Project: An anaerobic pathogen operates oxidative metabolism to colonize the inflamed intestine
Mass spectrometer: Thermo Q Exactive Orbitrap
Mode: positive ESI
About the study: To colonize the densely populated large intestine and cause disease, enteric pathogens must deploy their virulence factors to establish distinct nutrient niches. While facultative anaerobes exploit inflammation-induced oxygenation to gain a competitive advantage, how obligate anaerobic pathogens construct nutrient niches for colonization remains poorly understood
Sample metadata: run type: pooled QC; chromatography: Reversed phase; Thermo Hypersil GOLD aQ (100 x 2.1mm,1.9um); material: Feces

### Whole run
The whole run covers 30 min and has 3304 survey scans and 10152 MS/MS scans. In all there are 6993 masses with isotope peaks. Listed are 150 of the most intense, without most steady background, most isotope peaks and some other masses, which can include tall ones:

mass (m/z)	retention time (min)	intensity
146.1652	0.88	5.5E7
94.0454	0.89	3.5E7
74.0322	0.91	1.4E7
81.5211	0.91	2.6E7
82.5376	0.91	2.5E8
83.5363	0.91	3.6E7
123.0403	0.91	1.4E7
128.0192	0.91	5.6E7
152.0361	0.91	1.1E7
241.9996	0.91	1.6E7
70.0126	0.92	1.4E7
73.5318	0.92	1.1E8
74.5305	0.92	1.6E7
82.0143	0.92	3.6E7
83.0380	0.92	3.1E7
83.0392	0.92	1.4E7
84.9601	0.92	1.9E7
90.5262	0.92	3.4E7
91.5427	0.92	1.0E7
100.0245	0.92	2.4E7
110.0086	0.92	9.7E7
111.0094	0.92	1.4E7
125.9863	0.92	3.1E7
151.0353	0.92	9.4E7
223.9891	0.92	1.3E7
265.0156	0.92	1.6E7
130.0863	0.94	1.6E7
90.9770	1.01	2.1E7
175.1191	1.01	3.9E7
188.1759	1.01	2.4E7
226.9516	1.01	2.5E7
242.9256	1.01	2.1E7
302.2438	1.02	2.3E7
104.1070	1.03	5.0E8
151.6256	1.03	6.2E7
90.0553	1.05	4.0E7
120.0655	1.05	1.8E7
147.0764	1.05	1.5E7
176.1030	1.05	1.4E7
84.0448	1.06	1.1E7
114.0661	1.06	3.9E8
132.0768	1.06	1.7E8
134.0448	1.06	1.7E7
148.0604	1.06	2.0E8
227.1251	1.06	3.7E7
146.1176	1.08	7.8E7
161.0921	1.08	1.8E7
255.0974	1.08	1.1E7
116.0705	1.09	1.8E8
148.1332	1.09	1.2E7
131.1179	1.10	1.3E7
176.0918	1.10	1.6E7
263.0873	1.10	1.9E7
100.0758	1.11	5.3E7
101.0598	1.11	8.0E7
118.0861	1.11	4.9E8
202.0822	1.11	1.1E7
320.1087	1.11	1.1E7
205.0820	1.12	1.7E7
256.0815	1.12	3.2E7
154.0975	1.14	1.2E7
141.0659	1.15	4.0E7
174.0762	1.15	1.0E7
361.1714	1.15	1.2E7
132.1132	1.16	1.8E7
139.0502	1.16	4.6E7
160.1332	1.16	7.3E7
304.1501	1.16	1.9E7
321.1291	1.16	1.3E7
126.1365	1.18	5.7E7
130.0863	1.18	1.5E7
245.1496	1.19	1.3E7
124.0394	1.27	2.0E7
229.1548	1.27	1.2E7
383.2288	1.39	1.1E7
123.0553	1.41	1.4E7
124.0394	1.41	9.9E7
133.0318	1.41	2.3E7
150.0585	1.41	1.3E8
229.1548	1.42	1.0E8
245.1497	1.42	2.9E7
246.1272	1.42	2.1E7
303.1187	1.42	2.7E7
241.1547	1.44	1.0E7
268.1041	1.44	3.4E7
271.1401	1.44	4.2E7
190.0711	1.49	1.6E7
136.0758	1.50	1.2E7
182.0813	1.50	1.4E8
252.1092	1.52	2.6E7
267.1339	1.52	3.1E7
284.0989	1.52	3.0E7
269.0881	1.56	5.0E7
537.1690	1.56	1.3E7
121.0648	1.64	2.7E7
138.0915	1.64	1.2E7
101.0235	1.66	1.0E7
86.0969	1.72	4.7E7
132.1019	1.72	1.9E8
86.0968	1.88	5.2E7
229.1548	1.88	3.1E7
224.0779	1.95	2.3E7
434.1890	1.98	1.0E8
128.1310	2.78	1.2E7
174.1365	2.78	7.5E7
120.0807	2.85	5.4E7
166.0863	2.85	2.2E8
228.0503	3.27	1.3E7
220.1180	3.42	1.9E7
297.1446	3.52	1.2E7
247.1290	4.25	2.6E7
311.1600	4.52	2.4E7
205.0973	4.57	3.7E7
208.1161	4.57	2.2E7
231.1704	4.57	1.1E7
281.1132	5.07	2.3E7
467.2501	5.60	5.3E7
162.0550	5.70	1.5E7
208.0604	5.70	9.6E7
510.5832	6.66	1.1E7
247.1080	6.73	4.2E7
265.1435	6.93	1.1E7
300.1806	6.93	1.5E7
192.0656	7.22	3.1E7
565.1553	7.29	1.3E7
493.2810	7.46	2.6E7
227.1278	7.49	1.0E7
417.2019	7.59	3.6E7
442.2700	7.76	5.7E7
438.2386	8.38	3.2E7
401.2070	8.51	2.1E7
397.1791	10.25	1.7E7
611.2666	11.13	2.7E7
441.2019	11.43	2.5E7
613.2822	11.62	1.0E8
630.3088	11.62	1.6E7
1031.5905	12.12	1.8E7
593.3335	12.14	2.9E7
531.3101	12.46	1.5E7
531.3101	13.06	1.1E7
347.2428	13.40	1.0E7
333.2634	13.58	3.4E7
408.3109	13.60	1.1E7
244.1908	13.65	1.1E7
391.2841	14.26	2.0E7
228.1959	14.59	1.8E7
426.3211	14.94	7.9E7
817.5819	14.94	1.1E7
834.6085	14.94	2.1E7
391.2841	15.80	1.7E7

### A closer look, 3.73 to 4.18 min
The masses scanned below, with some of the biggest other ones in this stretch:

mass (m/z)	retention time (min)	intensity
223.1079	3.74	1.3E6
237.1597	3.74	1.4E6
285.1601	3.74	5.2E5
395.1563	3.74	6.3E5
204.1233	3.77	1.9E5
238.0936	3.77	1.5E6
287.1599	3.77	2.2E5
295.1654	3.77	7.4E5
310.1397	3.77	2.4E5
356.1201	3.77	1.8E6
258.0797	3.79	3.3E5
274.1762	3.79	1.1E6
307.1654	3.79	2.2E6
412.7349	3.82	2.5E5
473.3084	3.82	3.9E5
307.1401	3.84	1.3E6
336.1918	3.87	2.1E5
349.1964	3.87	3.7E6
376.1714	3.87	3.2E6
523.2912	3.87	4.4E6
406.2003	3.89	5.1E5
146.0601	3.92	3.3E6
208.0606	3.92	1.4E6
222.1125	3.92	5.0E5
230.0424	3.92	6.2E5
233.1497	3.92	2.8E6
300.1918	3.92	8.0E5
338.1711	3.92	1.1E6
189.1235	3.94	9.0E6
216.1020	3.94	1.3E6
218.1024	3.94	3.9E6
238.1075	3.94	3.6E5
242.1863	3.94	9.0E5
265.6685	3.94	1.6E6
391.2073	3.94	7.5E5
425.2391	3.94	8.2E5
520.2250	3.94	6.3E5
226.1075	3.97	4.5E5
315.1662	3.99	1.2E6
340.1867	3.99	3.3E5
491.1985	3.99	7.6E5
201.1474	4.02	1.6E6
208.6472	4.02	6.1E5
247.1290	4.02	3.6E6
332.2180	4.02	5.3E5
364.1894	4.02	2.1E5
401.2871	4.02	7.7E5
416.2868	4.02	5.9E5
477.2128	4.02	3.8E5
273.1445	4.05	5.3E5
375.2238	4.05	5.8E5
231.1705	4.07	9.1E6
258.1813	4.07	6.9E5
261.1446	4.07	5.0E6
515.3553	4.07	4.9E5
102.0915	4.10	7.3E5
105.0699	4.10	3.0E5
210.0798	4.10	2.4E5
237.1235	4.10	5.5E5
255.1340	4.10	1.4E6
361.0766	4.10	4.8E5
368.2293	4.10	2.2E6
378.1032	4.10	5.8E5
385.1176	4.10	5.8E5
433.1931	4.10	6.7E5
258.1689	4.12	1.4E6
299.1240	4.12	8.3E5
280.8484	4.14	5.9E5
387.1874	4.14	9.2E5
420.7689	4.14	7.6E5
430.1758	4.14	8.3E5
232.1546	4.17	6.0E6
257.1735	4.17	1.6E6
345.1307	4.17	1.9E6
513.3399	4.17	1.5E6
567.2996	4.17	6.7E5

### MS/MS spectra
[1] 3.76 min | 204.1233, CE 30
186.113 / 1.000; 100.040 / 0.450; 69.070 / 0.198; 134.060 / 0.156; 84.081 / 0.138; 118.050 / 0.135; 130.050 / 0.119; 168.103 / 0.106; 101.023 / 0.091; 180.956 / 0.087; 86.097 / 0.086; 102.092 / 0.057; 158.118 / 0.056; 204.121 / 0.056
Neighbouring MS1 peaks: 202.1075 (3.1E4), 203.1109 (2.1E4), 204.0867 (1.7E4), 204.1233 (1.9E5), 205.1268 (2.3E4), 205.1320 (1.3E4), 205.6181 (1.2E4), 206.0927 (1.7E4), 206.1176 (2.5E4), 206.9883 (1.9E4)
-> Composition C9H18NO4+; not identified further.
Peak formulas, by exact mass: 69.070: C5H9+ (C4H9NO4 lost) | 84.081: C5H10N+ (C4H8O4 lost) | 86.097: C5H12N+ (C4H6O4 lost) | 100.040: C4H6NO2+ (C5H12O2 lost) | 101.023: C4H5O3+ (C5H13NO lost) | 102.092: C5H12NO+ (C4H6O3 lost) | 118.050: C4H8NO3+ (C5H10O lost) | 130.050: C5H8NO3+ (C4H10O lost) | 134.060: C8H8NO+ | 158.118: C8H16NO2+ (CH2O2 lost) | 168.103: C9H14NO2+ (2 H2O lost) | 186.113: C9H16NO3+ (H2O lost) | 204.121: C9H18NO4+ (precursor)

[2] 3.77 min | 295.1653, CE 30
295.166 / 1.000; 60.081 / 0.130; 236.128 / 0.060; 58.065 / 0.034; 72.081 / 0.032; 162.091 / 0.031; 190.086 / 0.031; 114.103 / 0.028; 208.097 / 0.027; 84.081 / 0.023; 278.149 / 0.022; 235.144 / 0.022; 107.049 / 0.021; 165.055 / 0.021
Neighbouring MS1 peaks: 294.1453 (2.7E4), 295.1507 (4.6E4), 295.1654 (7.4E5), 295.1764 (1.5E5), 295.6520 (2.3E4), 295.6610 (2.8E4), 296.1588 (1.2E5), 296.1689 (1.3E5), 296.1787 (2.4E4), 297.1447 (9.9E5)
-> Likely formula C15H23N2O4 ([M]+, ion C15H23N2O4+).
Candidates for C15H23N2O4 [M]+, with the chance of each: CC(C(=O)NC(Cc1ccc(O)cc1)C(=O)O)[N+](C)(C)C (in silico) 22% | none of these 78%
Peak formulas, by exact mass: 58.065: C3H8N+ | 60.081: C3H10N+ | 72.081: C4H10N+ | 84.081: C5H10N+ | 107.049: C7H7O+ (C8H16N2O3 lost) | 162.091: C10H12NO+ (C5H11NO3 lost) | 165.055: C9H9O3+ (C6H14N2O lost) | 190.086: C11H12NO2+ (C4H11NO2 lost) | 208.097: C11H14NO3+ (C4H9NO lost) | 235.144: C13H19N2O2+ (C2H4O2 lost) | 236.128: C13H18NO3+ (C2H5NO lost) | 295.166: C15H23N2O4+ (precursor)

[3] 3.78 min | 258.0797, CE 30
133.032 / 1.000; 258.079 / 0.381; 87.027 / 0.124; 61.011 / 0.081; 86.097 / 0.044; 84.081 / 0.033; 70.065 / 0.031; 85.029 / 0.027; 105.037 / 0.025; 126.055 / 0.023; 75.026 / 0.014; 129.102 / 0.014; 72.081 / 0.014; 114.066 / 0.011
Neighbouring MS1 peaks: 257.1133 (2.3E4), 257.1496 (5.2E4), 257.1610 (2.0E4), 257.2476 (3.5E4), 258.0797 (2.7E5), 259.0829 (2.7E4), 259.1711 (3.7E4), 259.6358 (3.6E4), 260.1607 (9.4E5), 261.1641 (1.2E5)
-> The ion is best explained as C11H16NO4S+.
Peak formulas, by exact mass: 61.011: C2H5S+ (C9H11NO4 lost) | 86.097: C5H12N+ (C6H4O4S lost) | 87.027: C4H7S+ (C7H9NO4 lost) | 133.032: C5H9O2S+ (C6H7NO2 lost) | 258.079: C11H16NO4S+ (precursor)

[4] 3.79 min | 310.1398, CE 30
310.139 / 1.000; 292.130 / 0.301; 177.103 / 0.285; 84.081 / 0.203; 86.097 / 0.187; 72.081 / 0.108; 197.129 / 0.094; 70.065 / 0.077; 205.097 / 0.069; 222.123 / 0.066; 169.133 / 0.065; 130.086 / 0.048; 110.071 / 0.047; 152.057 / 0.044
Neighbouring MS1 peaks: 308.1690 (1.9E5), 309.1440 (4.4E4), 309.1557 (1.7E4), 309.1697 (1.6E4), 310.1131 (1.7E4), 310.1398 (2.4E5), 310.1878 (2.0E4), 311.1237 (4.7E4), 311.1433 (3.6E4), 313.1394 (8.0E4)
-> Composition C14H20N3O5+; not identified further.
Peak formulas, by exact mass: 70.065: C4H8N+ | 72.081: C4H10N+ | 84.081: C5H10N+ | 86.097: C5H12N+ | 110.071: C5H8N3+ | 130.086: C6H12NO2+ (C8H8N2O3 lost) | 169.133: C9H17N2O+ (C5H3NO4 lost) | 177.103: C10H13N2O+ (C4H7NO4 lost) | 197.129: C10H17N2O2+ (C4H3NO3 lost) | 205.097: C11H13N2O2+ (C3H7NO3 lost) | 222.123: C11H16N3O2+ (C3H4O3 lost) | 292.130: C14H18N3O4+ (H2O lost) | 310.139: C14H20N3O5+ (precursor)

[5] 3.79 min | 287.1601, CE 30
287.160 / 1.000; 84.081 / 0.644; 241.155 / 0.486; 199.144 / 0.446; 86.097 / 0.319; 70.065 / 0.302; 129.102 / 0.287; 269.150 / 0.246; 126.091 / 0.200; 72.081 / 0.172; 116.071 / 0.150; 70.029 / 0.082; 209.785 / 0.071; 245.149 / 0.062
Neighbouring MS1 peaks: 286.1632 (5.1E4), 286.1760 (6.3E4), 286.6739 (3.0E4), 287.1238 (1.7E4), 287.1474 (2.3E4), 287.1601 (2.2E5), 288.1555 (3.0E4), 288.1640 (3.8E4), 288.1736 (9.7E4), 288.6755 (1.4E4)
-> Likely formula C13H22N2O5 ([M+H]+, ion C13H23N2O5+). Class: Carboxylic acids and derivatives.
Candidates for C13H22N2O5 [M+H]+, with the chance of each: CC(=O)NC(CCCCN1CCCC1C(=O)O)C(=O)O (in silico) 19% | none of these 81%
Peak formulas, by exact mass: 70.029: C3H4NO+ | 70.065: C4H8N+ | 72.081: C4H10N+ | 84.081: C5H10N+ | 86.097: C5H12N+ | 116.071: C5H10NO2+ (C8H13NO3 lost) | 126.091: C7H12NO+ (C6H11NO4 lost) | 129.102: C6H13N2O+ (C7H10O4 lost) | 199.144: C10H19N2O2+ (C3H4O3 lost) | 241.155: C12H21N2O3+ (CH2O2 lost) | 245.149: C11H21N2O4+ (C2H2O lost) | 269.150: C13H21N2O4+ (H2O lost) | 287.160: C13H23N2O5+ (precursor)

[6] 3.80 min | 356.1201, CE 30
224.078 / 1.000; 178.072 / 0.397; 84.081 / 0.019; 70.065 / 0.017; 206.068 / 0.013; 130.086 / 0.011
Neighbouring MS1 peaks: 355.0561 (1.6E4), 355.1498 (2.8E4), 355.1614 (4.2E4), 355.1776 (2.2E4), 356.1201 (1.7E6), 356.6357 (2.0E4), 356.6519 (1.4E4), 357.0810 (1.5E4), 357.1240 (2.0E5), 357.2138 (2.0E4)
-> Likely formula C13H17N5O7 ([M+H]+, ion C13H18N5O7+). Class: Purine nucleosides.
Candidates for C13H17N5O7 [M+H]+, with the chance of each: CC(Nc1nc(O)c2ncn(C3OC(CO)C(O)C3O)c2n1)C(=O)O 22% | CC(C(=O)O)C12N=CN(C3OC(CO)C(O)C3O)C1=NC(=N)NC2=O 4% | none of these 74%
Peak formulas, by exact mass: 178.072: C7H8N5O+ (C6H10O6 lost) | 224.078: C8H10N5O3+ (C5H8O4 lost)

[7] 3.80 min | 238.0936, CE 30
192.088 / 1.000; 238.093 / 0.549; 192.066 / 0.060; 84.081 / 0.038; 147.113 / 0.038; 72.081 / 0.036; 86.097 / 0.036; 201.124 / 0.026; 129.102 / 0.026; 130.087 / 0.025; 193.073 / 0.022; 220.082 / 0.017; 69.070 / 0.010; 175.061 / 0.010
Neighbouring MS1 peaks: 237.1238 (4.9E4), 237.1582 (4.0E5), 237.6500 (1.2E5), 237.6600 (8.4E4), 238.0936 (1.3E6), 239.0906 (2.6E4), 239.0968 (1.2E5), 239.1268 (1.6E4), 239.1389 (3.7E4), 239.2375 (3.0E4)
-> Likely formula C9H11N5O3 ([M+H]+, ion C9H12N5O3+). Class: Imidazopyrimidines.
Candidates for C9H11N5O3 [M+H]+, with the chance of each: 2-[(6-oxo-1,7-dihydropurin-2-yl)amino]butanoic acid, CCC(Nc1nc2nc[nH]c2c(=O)[nH]1)C(=O)O 24% | CC(C)(Nc1nc2nc[nH]c2c(=O)[nH]1)C(=O)O 3% | none of these 73%
Peak formulas, by exact mass: 192.088: C8H10N5O+ (CH2O2 lost) | 238.093: C9H12N5O3+ (precursor)

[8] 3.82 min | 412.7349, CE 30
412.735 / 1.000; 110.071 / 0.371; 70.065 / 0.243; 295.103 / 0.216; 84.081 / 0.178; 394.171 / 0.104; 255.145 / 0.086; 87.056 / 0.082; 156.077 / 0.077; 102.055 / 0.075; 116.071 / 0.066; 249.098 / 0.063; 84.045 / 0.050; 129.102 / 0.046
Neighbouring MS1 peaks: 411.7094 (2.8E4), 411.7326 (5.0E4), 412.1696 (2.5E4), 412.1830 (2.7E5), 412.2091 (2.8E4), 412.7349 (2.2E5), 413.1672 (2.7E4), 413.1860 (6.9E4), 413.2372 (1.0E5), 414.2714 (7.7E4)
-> Small ions: 156.077 C6H10N3O2+, 129.102 C6H13N2O+, 116.071 C5H10NO2+, 110.071 C5H8N3+, 102.055 C4H8NO2+, 87.056 C3H7N2O+, 84.081 C5H10N+, 84.045 C4H6NO+, 70.065 C4H8N+. Commonly read as 110.071 (histidine immonium), 84.081 (lysine or pipecolate immonium), 70.065 (proline immonium), though other structures fit. No formula scored well. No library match. The spectrum may be mixed.

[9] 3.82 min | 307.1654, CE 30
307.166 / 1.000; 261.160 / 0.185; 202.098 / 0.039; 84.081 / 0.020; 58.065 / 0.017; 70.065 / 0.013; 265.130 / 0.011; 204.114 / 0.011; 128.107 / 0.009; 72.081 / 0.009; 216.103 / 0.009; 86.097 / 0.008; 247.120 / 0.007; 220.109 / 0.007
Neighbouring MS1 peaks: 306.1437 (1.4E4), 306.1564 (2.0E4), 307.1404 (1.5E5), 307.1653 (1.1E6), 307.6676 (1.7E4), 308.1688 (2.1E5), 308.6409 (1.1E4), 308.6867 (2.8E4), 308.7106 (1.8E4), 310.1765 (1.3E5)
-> Composition C16H23N2O4+; not identified further.
Peak formulas, by exact mass: 58.065: C3H8N+ | 70.065: C4H8N+ | 72.081: C4H10N+ | 84.081: C5H10N+ | 86.097: C5H12N+ | 128.107: C7H14NO+ (C9H9NO3 lost) | 216.103: C13H14NO2+ (C3H9NO2 lost) | 261.160: C15H21N2O2+ (CH2O2 lost) | 307.166: C16H23N2O4+ (precursor)

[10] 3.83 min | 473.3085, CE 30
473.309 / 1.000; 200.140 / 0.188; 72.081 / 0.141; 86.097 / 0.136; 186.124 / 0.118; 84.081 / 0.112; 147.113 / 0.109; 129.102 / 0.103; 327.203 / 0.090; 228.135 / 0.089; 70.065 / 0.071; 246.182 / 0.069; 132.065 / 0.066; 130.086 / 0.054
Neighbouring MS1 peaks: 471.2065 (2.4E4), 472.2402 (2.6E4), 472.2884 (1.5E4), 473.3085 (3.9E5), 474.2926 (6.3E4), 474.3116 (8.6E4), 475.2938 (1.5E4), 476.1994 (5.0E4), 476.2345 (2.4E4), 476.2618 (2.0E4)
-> Likely formula C21H40N6O6 ([M+H]+, ion C21H41N6O6+). Class: Polypeptides.
Candidates for C21H40N6O6 [M+H]+, with the chance of each: CC(C)CC(NC(=O)C(N)CC(N)=O)C(=O)NC(C(=O)NC(CCCCN)C(=O)O)C(C)C (in silico) 17% | CCC(C)C(NC(=O)C(N)CC(N)=O)C(=O)NC(C(=O)NC(CCCCN)C(=O)O)C(C)C (in silico) 5% | none of these 78%
Peak formulas, by exact mass: 70.065: C4H8N+ | 72.081: C4H10N+ | 84.081: C5H10N+ | 86.097: C5H12N+ | 129.102: C6H13N2O+ | 130.086: C6H12NO2+ | 132.065: C5H10NO3+ | 147.113: C6H15N2O2+ | 186.124: C8H16N3O2+ | 200.140: C9H18N3O2+ | 228.135: C10H18N3O3+ | 246.182: C11H24N3O3+ | 327.203: C15H27N4O4+ (C6H14N2O2 lost) | 473.309: C21H41N6O6+ (precursor)

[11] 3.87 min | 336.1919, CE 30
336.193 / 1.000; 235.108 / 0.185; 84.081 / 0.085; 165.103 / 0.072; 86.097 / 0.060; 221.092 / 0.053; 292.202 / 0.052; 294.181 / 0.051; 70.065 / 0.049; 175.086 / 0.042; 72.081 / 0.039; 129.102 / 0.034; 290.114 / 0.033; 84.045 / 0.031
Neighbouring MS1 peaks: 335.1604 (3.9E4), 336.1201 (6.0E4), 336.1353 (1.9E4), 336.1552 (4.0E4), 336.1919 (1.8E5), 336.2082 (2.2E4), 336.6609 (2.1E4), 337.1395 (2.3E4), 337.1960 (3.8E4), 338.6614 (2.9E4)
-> Ion formula probably C17H26N3O4+. The spectrum may be mixed.
Peak formulas, by exact mass: 70.065: C4H8N+ | 72.081: C4H10N+ | 84.045: C4H6NO+ | 84.081: C5H10N+ | 86.097: C5H12N+ | 129.102: C6H13N2O+ | 165.103: C9H13N2O+ (C8H13NO3 lost) | 175.086: C10H11N2O+ (C7H15NO3 lost) | 221.092: C11H13N2O3+ (C6H13NO lost) | 235.108: C12H15N2O3+ (C5H11NO lost) | 292.202: C16H26N3O2+ (CO2 lost) | 294.181: C15H24N3O3+ (C2H2O lost) | 336.193: C17H26N3O4+ (precursor)

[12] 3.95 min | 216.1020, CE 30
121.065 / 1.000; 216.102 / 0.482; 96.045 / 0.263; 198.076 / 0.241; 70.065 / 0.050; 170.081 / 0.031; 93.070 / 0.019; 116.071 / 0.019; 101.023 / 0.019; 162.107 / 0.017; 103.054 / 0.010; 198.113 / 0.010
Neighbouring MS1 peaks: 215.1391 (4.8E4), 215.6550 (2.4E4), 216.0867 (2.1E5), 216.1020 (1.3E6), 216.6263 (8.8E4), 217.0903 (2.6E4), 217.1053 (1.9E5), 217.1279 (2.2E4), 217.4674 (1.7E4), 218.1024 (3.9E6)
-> Composition C13H14NO2+; not identified further.
Peak formulas, by exact mass: 70.065: C4H8N+ (C9H6O2 lost) | 96.045: C5H6NO+ (C8H8O lost) | 121.065: C8H9O+ (C5H5NO lost) | 216.102: C13H14NO2+ (precursor)

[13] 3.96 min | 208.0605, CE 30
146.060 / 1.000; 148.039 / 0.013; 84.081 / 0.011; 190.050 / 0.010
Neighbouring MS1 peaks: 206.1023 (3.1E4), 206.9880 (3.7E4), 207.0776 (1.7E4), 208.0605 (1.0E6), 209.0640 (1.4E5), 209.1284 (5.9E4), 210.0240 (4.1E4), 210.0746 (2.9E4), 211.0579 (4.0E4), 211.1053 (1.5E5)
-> Composition C10H10NO4+; not identified further.
Peak formulas, by exact mass: 146.060: C9H8NO+ (CH2O3 lost)

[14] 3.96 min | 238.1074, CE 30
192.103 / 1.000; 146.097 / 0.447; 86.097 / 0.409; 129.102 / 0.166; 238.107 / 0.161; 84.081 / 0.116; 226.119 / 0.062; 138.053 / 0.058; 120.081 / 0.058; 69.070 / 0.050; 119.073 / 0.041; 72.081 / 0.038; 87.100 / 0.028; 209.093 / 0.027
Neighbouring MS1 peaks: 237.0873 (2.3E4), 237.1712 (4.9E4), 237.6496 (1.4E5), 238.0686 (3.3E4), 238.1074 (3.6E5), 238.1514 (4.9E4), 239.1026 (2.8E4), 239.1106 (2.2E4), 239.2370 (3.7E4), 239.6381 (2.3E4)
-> Likely formula C12H15NO4 ([M+H]+, ion C12H16NO4+). Class: Carboxylic acids and derivatives.
Peak formulas, by exact mass: 69.070: C5H9+ (C7H7NO4 lost) | 84.081: C5H10N+ (C7H6O4 lost) | 86.097: C5H12N+ (C7H4O4 lost) | 120.081: C8H10N+ (C4H6O4 lost) | 146.097: C10H12N+ (C2H4O4 lost) | 192.103: C11H14NO2+ (CH2O2 lost) | 238.107: C12H16NO4+ (precursor)

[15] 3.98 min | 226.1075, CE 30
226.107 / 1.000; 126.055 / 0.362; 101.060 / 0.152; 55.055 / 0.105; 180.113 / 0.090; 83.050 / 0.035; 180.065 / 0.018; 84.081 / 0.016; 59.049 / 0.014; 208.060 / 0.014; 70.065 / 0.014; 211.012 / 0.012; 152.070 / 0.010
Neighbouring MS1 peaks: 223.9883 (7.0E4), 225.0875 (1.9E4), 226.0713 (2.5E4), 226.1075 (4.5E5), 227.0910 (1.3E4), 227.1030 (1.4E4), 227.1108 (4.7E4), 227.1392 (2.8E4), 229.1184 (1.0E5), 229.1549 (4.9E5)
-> Likely formula C11H15NO4 ([M+H]+, ion C11H16NO4+).
Candidates for C11H15NO4 [M+H]+, with the chance of each: 5-(3-hydroxy-2-methyl-4-oxo-1-pyridinyl)pentanoic acid, Cc1c(O)c(=O)ccn1CCCCC(=O)O 17% | Cc1cc(O)cc(=O)n1CCCCC(=O)O (in silico) 6% | none of these 77%
Peak formulas, by exact mass: 55.055: C4H7+ (C7H9NO4 lost) | 83.050: C5H7O+ (C6H9NO3 lost) | 84.081: C5H10N+ (C6H6O4 lost) | 101.060: C5H9O2+ (C6H7NO2 lost) | 126.055: C6H8NO2+ (C5H8O2 lost) | 180.065: C9H10NO3+ (C2H6O lost) | 226.107: C11H16NO4+ (precursor)

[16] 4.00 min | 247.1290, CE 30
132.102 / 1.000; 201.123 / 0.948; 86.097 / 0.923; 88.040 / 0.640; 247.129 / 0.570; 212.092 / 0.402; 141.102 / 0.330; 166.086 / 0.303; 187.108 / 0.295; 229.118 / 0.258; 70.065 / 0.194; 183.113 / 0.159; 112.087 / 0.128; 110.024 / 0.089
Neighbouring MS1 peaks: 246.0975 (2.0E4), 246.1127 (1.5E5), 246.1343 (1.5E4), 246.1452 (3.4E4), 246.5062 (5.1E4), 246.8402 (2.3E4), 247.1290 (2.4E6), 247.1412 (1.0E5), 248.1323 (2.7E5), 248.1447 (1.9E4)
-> Putatively aspartylleucine (C10H18N2O5, [M+H]+): N(C(=O)C(N)CC(=O)O)C(CC(C)C)C(=O)O A positional isomer or stereoisomer could give the same spectrum. (Carboxylic acids and derivatives).
Peak formulas, by exact mass: 70.065: C4H8N+ (C6H11NO5 lost) | 86.097: C5H12N+ (C5H7NO5 lost) | 88.040: C3H6NO2+ (C7H13NO3 lost) | 110.024: C5H4NO2+ | 132.102: C6H14NO2+ (C4H5NO3 lost) | 141.102: C7H13N2O+ (C3H6O4 lost) | 166.086: C9H12NO2+ | 183.113: C9H15N2O2+ (CH2O2 + H2O lost) | 187.108: C8H15N2O3+ (C2H4O2 lost) | 201.123: C9H17N2O3+ (CH2O2 lost) | 212.092: C10H14NO4+ (H2O + NH3 lost) | 229.118: C10H17N2O4+ (H2O lost) | 247.129: C10H19N2O5+ (precursor)

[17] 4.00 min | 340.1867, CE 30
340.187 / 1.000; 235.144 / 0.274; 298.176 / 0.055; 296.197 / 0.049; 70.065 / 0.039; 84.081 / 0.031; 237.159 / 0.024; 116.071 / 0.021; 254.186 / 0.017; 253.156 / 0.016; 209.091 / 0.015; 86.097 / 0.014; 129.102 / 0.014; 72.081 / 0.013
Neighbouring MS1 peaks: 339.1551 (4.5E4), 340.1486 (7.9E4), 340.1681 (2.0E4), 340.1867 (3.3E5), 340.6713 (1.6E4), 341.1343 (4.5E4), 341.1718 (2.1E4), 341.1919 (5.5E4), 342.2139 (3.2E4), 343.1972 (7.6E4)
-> Composition C16H26N3O5+; not identified further.
Peak formulas, by exact mass: 70.065: C4H8N+ | 72.081: C4H10N+ | 84.081: C5H10N+ | 86.097: C5H12N+ | 116.071: C5H10NO2+ | 129.102: C6H13N2O+ | 235.144: C13H19N2O2+ (C3H7NO3 lost) | 237.159: C13H21N2O2+ (C3H5NO3 lost) | 253.156: C13H21N2O3+ (C3H5NO2 lost) | 254.186: C13H24N3O2+ (C3H2O3 lost) | 296.197: C15H26N3O3+ (CO2 lost) | 298.176: C14H24N3O4+ (C2H2O lost) | 340.187: C16H26N3O5+ (precursor)

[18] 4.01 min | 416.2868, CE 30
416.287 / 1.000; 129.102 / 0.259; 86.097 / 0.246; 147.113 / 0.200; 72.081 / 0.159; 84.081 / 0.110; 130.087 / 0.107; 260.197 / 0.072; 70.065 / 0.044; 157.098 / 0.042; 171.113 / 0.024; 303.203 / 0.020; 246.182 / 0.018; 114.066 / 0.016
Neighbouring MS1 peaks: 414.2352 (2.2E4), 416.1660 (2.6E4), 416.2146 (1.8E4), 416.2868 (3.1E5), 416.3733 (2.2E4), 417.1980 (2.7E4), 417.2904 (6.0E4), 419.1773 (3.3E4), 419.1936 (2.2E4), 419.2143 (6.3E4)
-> Likely formula C19H37N5O5 ([M+H]+, ion C19H38N5O5+). Class: Polypeptides.
Peak formulas, by exact mass: 70.065: C4H8N+ | 72.081: C4H10N+ | 84.081: C5H10N+ | 86.097: C5H12N+ | 114.066: C4H8N3O+ | 129.102: C6H13N2O+ | 130.087: C6H12NO2+ | 147.113: C6H15N2O2+ | 157.098: C7H13N2O2+ | 171.113: C8H15N2O2+ | 246.182: C11H24N3O3+ (C8H14N2O2 lost) | 260.197: C12H26N3O3+ (C7H12N2O2 lost) | 303.203: C13H27N4O4+ (C6H11NO lost) | 416.287: C19H38N5O5+ (precursor)

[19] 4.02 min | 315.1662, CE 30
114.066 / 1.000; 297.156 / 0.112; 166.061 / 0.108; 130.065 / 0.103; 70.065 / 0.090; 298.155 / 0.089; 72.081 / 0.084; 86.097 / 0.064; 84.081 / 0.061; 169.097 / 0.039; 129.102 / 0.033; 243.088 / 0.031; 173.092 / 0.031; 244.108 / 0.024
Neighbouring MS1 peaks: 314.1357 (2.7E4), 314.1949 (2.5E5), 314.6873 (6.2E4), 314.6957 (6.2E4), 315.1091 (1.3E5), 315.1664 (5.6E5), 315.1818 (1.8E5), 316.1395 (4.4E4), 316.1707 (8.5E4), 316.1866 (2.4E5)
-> Likely formula C13H22N4O5 ([M+H]+, ion C13H23N4O5+).
Peak formulas, by exact mass: 70.065: C4H8N+ | 72.081: C4H10N+ | 84.081: C5H10N+ | 86.097: C5H12N+ | 114.066: C4H8N3O+ | 130.065: C9H8N+ | 166.061: C7H8N3O2+ (C6H15NO3 lost) | 297.156: C13H21N4O4+ (H2O lost)

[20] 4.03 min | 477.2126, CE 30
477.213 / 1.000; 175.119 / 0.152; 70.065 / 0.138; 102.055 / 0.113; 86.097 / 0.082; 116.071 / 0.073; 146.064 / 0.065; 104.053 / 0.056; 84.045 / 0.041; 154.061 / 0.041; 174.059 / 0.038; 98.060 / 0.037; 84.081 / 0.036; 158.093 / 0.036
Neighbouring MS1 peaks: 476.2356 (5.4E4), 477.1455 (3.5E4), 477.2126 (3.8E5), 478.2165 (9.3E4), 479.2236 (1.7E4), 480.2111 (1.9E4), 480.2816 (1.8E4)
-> Likely formula C18H32N6O7S ([M+H]+, ion C18H33N6O7S+). Class: Polypeptides.
Candidates for C18H32N6O7S [M+H]+, with the chance of each: CSCCC(NC(C)=O)C(=O)NC(CCC(=O)O)C(=O)NC(CCCNC(=N)N)C(=O)O (in silico) 19% | none of these 81%
Peak formulas, by exact mass: 70.065: C4H8N+ | 84.045: C4H6NO+ | 84.081: C5H10N+ | 86.097: C5H12N+ | 98.060: C5H8NO+ | 102.055: C4H8NO2+ | 104.053: C4H10NS+ | 116.071: C5H10NO2+ | 146.064: C6H12NOS+ | 154.061: C6H8N3O2+ | 158.093: C6H12N3O2+ | 174.059: C7H12NO2S+ | 175.119: C6H15N4O2+ | 477.213: C18H33N6O7S+ (precursor)

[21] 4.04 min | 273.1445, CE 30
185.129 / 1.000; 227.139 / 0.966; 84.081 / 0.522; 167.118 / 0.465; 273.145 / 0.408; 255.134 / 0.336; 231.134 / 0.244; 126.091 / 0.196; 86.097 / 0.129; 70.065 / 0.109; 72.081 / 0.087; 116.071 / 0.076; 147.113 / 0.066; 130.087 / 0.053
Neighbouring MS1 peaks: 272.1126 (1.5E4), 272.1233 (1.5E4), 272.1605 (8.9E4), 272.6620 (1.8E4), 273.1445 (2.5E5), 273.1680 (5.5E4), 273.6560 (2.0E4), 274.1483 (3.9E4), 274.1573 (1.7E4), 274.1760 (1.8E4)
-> Likely formula C12H20N2O5 ([M+H]+, ion C12H21N2O5+). Class: Carboxylic acids and derivatives.
Candidates for C12H20N2O5 [M+H]+, with the chance of each: 2-acetamido-6-(4-hydroxy-2-oxopyrrolidin-1-yl)hexanoic acid, CC(=O)NC(CCCCN1CC(O)CC1=O)C(=O)O 50% | none of these 50%
Peak formulas, by exact mass: 70.065: C4H8N+ | 72.081: C4H10N+ | 84.081: C5H10N+ (C7H11NO5 lost) | 86.097: C5H12N+ (C7H9NO5 lost) | 116.071: C5H10NO2+ (C7H11NO3 lost) | 126.091: C7H12NO+ (C5H9NO4 lost) | 130.087: C6H12NO2+ (C6H9NO3 lost) | 147.113: C6H15N2O2+ (C6H6O3 lost) | 167.118: C9H15N2O+ (C3H6O4 lost) | 185.129: C9H17N2O2+ (C3H4O3 lost) | 227.139: C11H19N2O3+ (CH2O2 lost) | 231.134: C10H19N2O4+ (C2H2O lost) | 255.134: C12H19N2O4+ (H2O lost) | 273.145: C12H21N2O5+ (precursor)

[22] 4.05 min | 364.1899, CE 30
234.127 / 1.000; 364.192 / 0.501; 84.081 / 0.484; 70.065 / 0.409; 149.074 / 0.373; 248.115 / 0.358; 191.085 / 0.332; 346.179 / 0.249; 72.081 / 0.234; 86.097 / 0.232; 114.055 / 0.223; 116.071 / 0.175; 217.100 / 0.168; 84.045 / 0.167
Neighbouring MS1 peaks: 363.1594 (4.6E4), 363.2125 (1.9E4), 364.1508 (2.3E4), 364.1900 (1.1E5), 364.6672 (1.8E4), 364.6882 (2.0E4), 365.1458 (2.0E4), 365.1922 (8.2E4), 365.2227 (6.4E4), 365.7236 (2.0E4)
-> Mass differences fit H2O to 346.179. Small ions: 116.071 C5H10NO2+, 114.055 C5H8NO2+, 86.097 C5H12N+, 84.081 C5H10N+, 84.045 C4H6NO+, 72.081 C4H10N+, 70.065 C4H8N+. Commonly read as 86.097 (leucine or isoleucine immonium), 84.081 (lysine or pipecolate immonium), 84.045 (glutamate or glutamine fragment), though other structures fit. No formula scored well. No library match.

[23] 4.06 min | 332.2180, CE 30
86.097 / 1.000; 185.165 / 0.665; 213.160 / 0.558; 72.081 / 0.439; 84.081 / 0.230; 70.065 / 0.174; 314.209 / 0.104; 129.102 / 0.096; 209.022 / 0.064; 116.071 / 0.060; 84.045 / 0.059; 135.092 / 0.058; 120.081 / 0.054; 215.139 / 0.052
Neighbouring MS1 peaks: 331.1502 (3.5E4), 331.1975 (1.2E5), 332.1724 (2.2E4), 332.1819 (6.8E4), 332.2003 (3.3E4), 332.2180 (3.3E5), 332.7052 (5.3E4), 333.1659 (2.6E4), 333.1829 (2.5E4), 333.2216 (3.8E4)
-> Likely formula C15H29N3O5 ([M+H]+, ion C15H30N3O5+).
Candidates for C15H29N3O5 [M+H]+, with the chance of each: Leu-Val-Thr, CC(C)CC(N)C(=O)NC(C(=O)NC(C(=O)O)C(C)O)C(C)C 9% | Ile-Val-Thr, CCC(C)C(N)C(=O)NC(C(=O)NC(C(=O)O)C(C)O)C(C)C 3% | none of these 88%
Peak formulas, by exact mass: 70.065: C4H8N+ | 72.081: C4H10N+ | 84.045: C4H6NO+ | 84.081: C5H10N+ | 86.097: C5H12N+ | 116.071: C5H10NO2+ | 120.081: C8H10N+ | 129.102: C6H13N2O+ | 135.092: C8H11N2+ | 185.165: C10H21N2O+ (C5H9NO4 lost) | 213.160: C11H21N2O2+ (C4H9NO3 lost) | 215.139: C10H19N2O3+ (C5H11NO2 lost) | 314.209: C15H28N3O4+ (H2O lost)

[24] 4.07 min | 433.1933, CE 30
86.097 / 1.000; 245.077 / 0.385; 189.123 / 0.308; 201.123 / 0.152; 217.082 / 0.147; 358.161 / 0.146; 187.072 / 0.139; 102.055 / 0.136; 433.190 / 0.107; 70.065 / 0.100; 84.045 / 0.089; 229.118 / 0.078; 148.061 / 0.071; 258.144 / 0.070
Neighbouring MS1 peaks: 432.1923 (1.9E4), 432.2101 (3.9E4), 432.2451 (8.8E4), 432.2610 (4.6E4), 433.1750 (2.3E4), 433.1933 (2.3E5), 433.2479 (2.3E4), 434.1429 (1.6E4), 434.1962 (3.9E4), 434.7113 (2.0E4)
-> Likely formula C17H28N4O9 ([M+H]+, ion C17H29N4O9+). Class: Polypeptides.
Peak formulas, by exact mass: 70.065: C4H8N+ | 84.045: C4H6NO+ | 86.097: C5H12N+ | 102.055: C4H8NO2+ | 148.061: C5H10NO4+ | 187.072: C7H11N2O4+ | 189.123: C8H17N2O3+ | 201.123: C9H17N2O3+ | 217.082: C8H13N2O5+ | 229.118: C10H17N2O4+ | 245.077: C9H13N2O6+ (C8H16N2O3 lost) | 358.161: C15H24N3O7+ (C2H5NO2 lost) | 433.190: C17H29N4O9+ (precursor)

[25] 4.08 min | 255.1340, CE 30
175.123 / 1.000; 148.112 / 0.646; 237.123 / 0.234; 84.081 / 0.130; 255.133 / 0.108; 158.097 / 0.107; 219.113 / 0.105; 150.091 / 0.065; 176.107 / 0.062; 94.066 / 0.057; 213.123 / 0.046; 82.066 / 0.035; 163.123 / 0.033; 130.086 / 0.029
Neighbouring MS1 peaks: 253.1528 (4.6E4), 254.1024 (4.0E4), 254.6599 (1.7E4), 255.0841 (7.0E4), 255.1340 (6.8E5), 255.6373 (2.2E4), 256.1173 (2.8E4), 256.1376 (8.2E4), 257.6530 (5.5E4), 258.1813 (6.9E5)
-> Composition C12H19N2O4+; not identified further. Class: Carboxylic acids and derivatives. Possibly formed in the source.
Peak formulas, by exact mass: 84.081: C5H10N+ (C7H9NO4 lost) | 94.066: C6H8N+ (C6H11NO4 lost) | 148.112: C10H14N+ (C2H5NO4 lost) | 150.091: C9H12NO+ (C3H7NO3 lost) | 158.097: C11H12N+ | 175.123: C11H15N2+ (CH4O4 lost) | 176.107: C11H14NO+ (CH5NO3 lost) | 213.123: C10H17N2O3+ (C2H2O lost) | 219.113: C12H15N2O2+ (2 H2O lost) | 237.123: C12H17N2O3+ (H2O lost) | 255.133: C12H19N2O4+ (precursor)

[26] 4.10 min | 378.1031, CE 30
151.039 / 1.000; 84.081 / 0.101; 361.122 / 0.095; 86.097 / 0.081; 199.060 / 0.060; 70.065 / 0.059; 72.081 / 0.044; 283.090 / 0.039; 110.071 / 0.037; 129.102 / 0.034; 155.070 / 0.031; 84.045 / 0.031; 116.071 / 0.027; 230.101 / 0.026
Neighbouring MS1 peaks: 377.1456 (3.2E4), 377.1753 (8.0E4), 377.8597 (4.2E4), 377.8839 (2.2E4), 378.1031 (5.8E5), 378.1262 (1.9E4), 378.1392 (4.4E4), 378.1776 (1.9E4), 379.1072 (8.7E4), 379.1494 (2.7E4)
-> Formula only (level 4): ion C14H20NO11+; adduct uncertain.
Peak formulas, by exact mass: 70.065: C4H8N+ | 72.081: C4H10N+ | 84.081: C5H10N+ | 86.097: C5H12N+ | 151.039: C8H7O3+ | 199.060: C9H11O5+ (C5H9NO6 lost)

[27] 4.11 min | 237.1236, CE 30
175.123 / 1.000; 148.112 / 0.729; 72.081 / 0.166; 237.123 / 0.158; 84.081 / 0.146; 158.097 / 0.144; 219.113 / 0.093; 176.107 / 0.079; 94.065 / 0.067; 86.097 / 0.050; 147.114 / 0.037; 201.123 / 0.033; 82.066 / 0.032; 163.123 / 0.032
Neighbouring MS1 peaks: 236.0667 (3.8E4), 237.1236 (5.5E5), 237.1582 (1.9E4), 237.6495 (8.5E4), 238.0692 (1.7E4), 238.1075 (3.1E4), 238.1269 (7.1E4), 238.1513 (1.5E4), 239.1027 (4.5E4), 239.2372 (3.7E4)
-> Elutes with scan 25, whose fragments include this mass, so it may be a piece broken off in the ion source. Going by this scan only: Composition C12H17N2O3+; not identified further.
Peak formulas, by exact mass: 72.081: C4H10N+ (C8H7NO3 lost) | 84.081: C5H10N+ (C7H7NO3 lost) | 86.097: C5H12N+ (C7H5NO3 lost) | 94.065: C6H8N+ (C6H9NO3 lost) | 148.112: C10H14N+ (C2H3NO3 lost) | 158.097: C11H12N+ (CH5NO3 lost) | 175.123: C11H15N2+ (CH2O3 lost) | 176.107: C11H14NO+ (CH3NO2 lost) | 219.113: C12H15N2O2+ (H2O lost) | 237.123: C12H17N2O3+ (precursor)

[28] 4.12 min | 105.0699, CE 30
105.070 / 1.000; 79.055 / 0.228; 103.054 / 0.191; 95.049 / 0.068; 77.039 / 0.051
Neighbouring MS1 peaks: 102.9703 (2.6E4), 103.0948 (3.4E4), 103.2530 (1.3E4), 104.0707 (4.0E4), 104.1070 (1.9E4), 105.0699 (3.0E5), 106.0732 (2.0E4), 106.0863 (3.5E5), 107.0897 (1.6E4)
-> Composition C8H9+; not identified further. Possibly formed in the source.
Peak formulas, by exact mass: 77.039: C6H5+ (C2H4 lost) | 79.055: C6H7+ (C2H2 lost) | 105.070: C8H9+ (precursor)

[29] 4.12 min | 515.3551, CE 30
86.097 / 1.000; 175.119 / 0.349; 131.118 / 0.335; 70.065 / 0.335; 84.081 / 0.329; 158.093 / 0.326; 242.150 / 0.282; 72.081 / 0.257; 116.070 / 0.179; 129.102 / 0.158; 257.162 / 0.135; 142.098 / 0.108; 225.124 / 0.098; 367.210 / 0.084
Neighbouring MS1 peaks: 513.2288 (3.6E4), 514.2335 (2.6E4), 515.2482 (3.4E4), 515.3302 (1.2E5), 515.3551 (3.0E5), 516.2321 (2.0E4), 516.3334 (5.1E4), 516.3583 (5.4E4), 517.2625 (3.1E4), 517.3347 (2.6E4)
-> Likely formula C24H46N6O6 ([M+H]+, ion C24H47N6O6+). Class: Polypeptides. A better scan would help confirm this.
Candidates for C24H46N6O6 [M+H]+, with the chance of each: CC(N)C(=O)NC(C(=O)NC(C(=O)NC(C(=O)NC(CCCCN)C(=O)O)C(C)C)C(C)C)C(C)C (in silico) 16% | none of these 84%
Peak formulas, by exact mass: 70.065: C4H8N+ | 72.081: C4H10N+ | 84.081: C5H10N+ | 86.097: C5H12N+ | 116.070: C5H10NO2+ | 129.102: C6H13N2O+ | 131.118: C6H15N2O+ | 142.098: C6H12N3O+ | 158.093: C6H12N3O2+ | 175.119: C6H15N4O2+ | 225.124: C11H17N2O3+ | 242.150: C11H20N3O3+ | 257.162: C11H21N4O3+

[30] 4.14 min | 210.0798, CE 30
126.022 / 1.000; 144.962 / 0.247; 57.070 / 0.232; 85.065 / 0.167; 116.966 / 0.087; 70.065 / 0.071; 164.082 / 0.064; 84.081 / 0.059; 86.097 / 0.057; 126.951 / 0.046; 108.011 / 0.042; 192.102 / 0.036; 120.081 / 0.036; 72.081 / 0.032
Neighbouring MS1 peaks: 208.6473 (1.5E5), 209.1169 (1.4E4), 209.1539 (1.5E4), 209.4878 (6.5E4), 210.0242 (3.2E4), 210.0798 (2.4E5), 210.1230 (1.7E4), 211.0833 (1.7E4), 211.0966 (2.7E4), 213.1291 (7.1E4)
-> Likely formula C7H15NO4S ([M+H]+, ion C7H16NO4S+). Class: Fatty Acyls.
Peak formulas, by exact mass: 57.070: C4H9+ (C3H7NO4S lost) | 70.065: C4H8N+ (C3H8O4S lost) | 84.081: C5H10N+ (C2H6O4S lost) | 85.065: C5H9O+ (C2H7NO3S lost) | 86.097: C5H12N+ (C2H4O4S lost) | 108.011: C2H6NO2S+ (C5H10O2 lost) | 126.022: C2H8NO3S+ (C5H8O lost)

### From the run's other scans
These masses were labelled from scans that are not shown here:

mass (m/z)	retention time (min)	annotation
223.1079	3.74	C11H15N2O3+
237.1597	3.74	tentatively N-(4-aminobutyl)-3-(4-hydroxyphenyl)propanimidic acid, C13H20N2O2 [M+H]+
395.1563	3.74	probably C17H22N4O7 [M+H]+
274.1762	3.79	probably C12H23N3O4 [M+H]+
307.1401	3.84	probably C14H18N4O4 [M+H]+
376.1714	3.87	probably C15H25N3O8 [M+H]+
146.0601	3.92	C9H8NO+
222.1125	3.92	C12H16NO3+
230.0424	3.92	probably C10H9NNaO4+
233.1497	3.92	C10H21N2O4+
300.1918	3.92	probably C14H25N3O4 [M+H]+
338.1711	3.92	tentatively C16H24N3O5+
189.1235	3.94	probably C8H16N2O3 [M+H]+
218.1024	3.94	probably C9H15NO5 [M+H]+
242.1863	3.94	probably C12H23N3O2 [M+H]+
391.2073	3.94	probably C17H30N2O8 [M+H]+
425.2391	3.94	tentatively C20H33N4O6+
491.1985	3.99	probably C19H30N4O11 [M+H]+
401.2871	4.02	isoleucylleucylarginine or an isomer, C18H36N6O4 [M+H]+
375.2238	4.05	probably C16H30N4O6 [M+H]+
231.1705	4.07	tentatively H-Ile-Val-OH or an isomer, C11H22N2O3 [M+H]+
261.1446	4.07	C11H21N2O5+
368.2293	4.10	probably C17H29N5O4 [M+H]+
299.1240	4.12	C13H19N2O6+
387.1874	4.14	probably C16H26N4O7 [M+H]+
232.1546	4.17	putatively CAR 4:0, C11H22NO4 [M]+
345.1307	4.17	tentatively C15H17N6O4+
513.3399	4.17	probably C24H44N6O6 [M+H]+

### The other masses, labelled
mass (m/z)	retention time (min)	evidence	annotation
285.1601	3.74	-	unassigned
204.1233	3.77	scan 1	C9H18NO4+
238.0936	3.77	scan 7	probably C9H11N5O3 [M+H]+
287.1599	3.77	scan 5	probably C13H22N2O5 [M+H]+
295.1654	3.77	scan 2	probably C15H23N2O4 [M]+
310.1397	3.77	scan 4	C14H20N3O5+
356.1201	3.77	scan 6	probably C13H17N5O7 [M+H]+
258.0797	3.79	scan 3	C11H16NO4S+
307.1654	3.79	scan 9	C16H23N2O4+
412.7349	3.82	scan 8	unassigned
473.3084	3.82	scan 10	probably C21H40N6O6 [M+H]+
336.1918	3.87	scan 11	tentatively C17H26N3O4+ (the spectrum may be mixed)
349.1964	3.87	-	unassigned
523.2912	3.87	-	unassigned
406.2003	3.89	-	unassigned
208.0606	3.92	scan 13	C10H10NO4+
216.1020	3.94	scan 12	C13H14NO2+
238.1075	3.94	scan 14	probably C12H15NO4 [M+H]+
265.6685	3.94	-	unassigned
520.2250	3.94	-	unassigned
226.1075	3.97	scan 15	probably C11H15NO4 [M+H]+
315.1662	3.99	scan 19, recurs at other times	probably C13H22N4O5 [M+H]+ (perhaps background, or a peak's tail)
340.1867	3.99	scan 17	C16H26N3O5+
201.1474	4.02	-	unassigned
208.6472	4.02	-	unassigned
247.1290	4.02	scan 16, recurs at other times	putatively aspartylleucine or an isomer, C10H18N2O5 [M+H]+ (perhaps background, or a peak's tail)
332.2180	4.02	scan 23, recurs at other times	probably C15H29N3O5 [M+H]+ (perhaps background, or a peak's tail)
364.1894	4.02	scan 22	unassigned
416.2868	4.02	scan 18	probably C19H37N5O5 [M+H]+
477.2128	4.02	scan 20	probably C18H32N6O7S [M+H]+
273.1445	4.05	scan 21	probably C12H20N2O5 [M+H]+
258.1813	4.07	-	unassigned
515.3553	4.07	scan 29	probably C24H46N6O6 [M+H]+
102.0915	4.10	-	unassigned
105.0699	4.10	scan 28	C8H9+
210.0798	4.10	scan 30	probably C7H15NO4S [M+H]+
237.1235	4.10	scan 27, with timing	C12H17N2O3+, probably an in-source fragment of the molecule that gives 255.1340 (C12H19N2O4+)
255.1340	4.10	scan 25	C12H19N2O4+
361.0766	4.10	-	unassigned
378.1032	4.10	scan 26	C14H20NO11+
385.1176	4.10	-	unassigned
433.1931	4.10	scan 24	probably C17H28N4O9 [M+H]+
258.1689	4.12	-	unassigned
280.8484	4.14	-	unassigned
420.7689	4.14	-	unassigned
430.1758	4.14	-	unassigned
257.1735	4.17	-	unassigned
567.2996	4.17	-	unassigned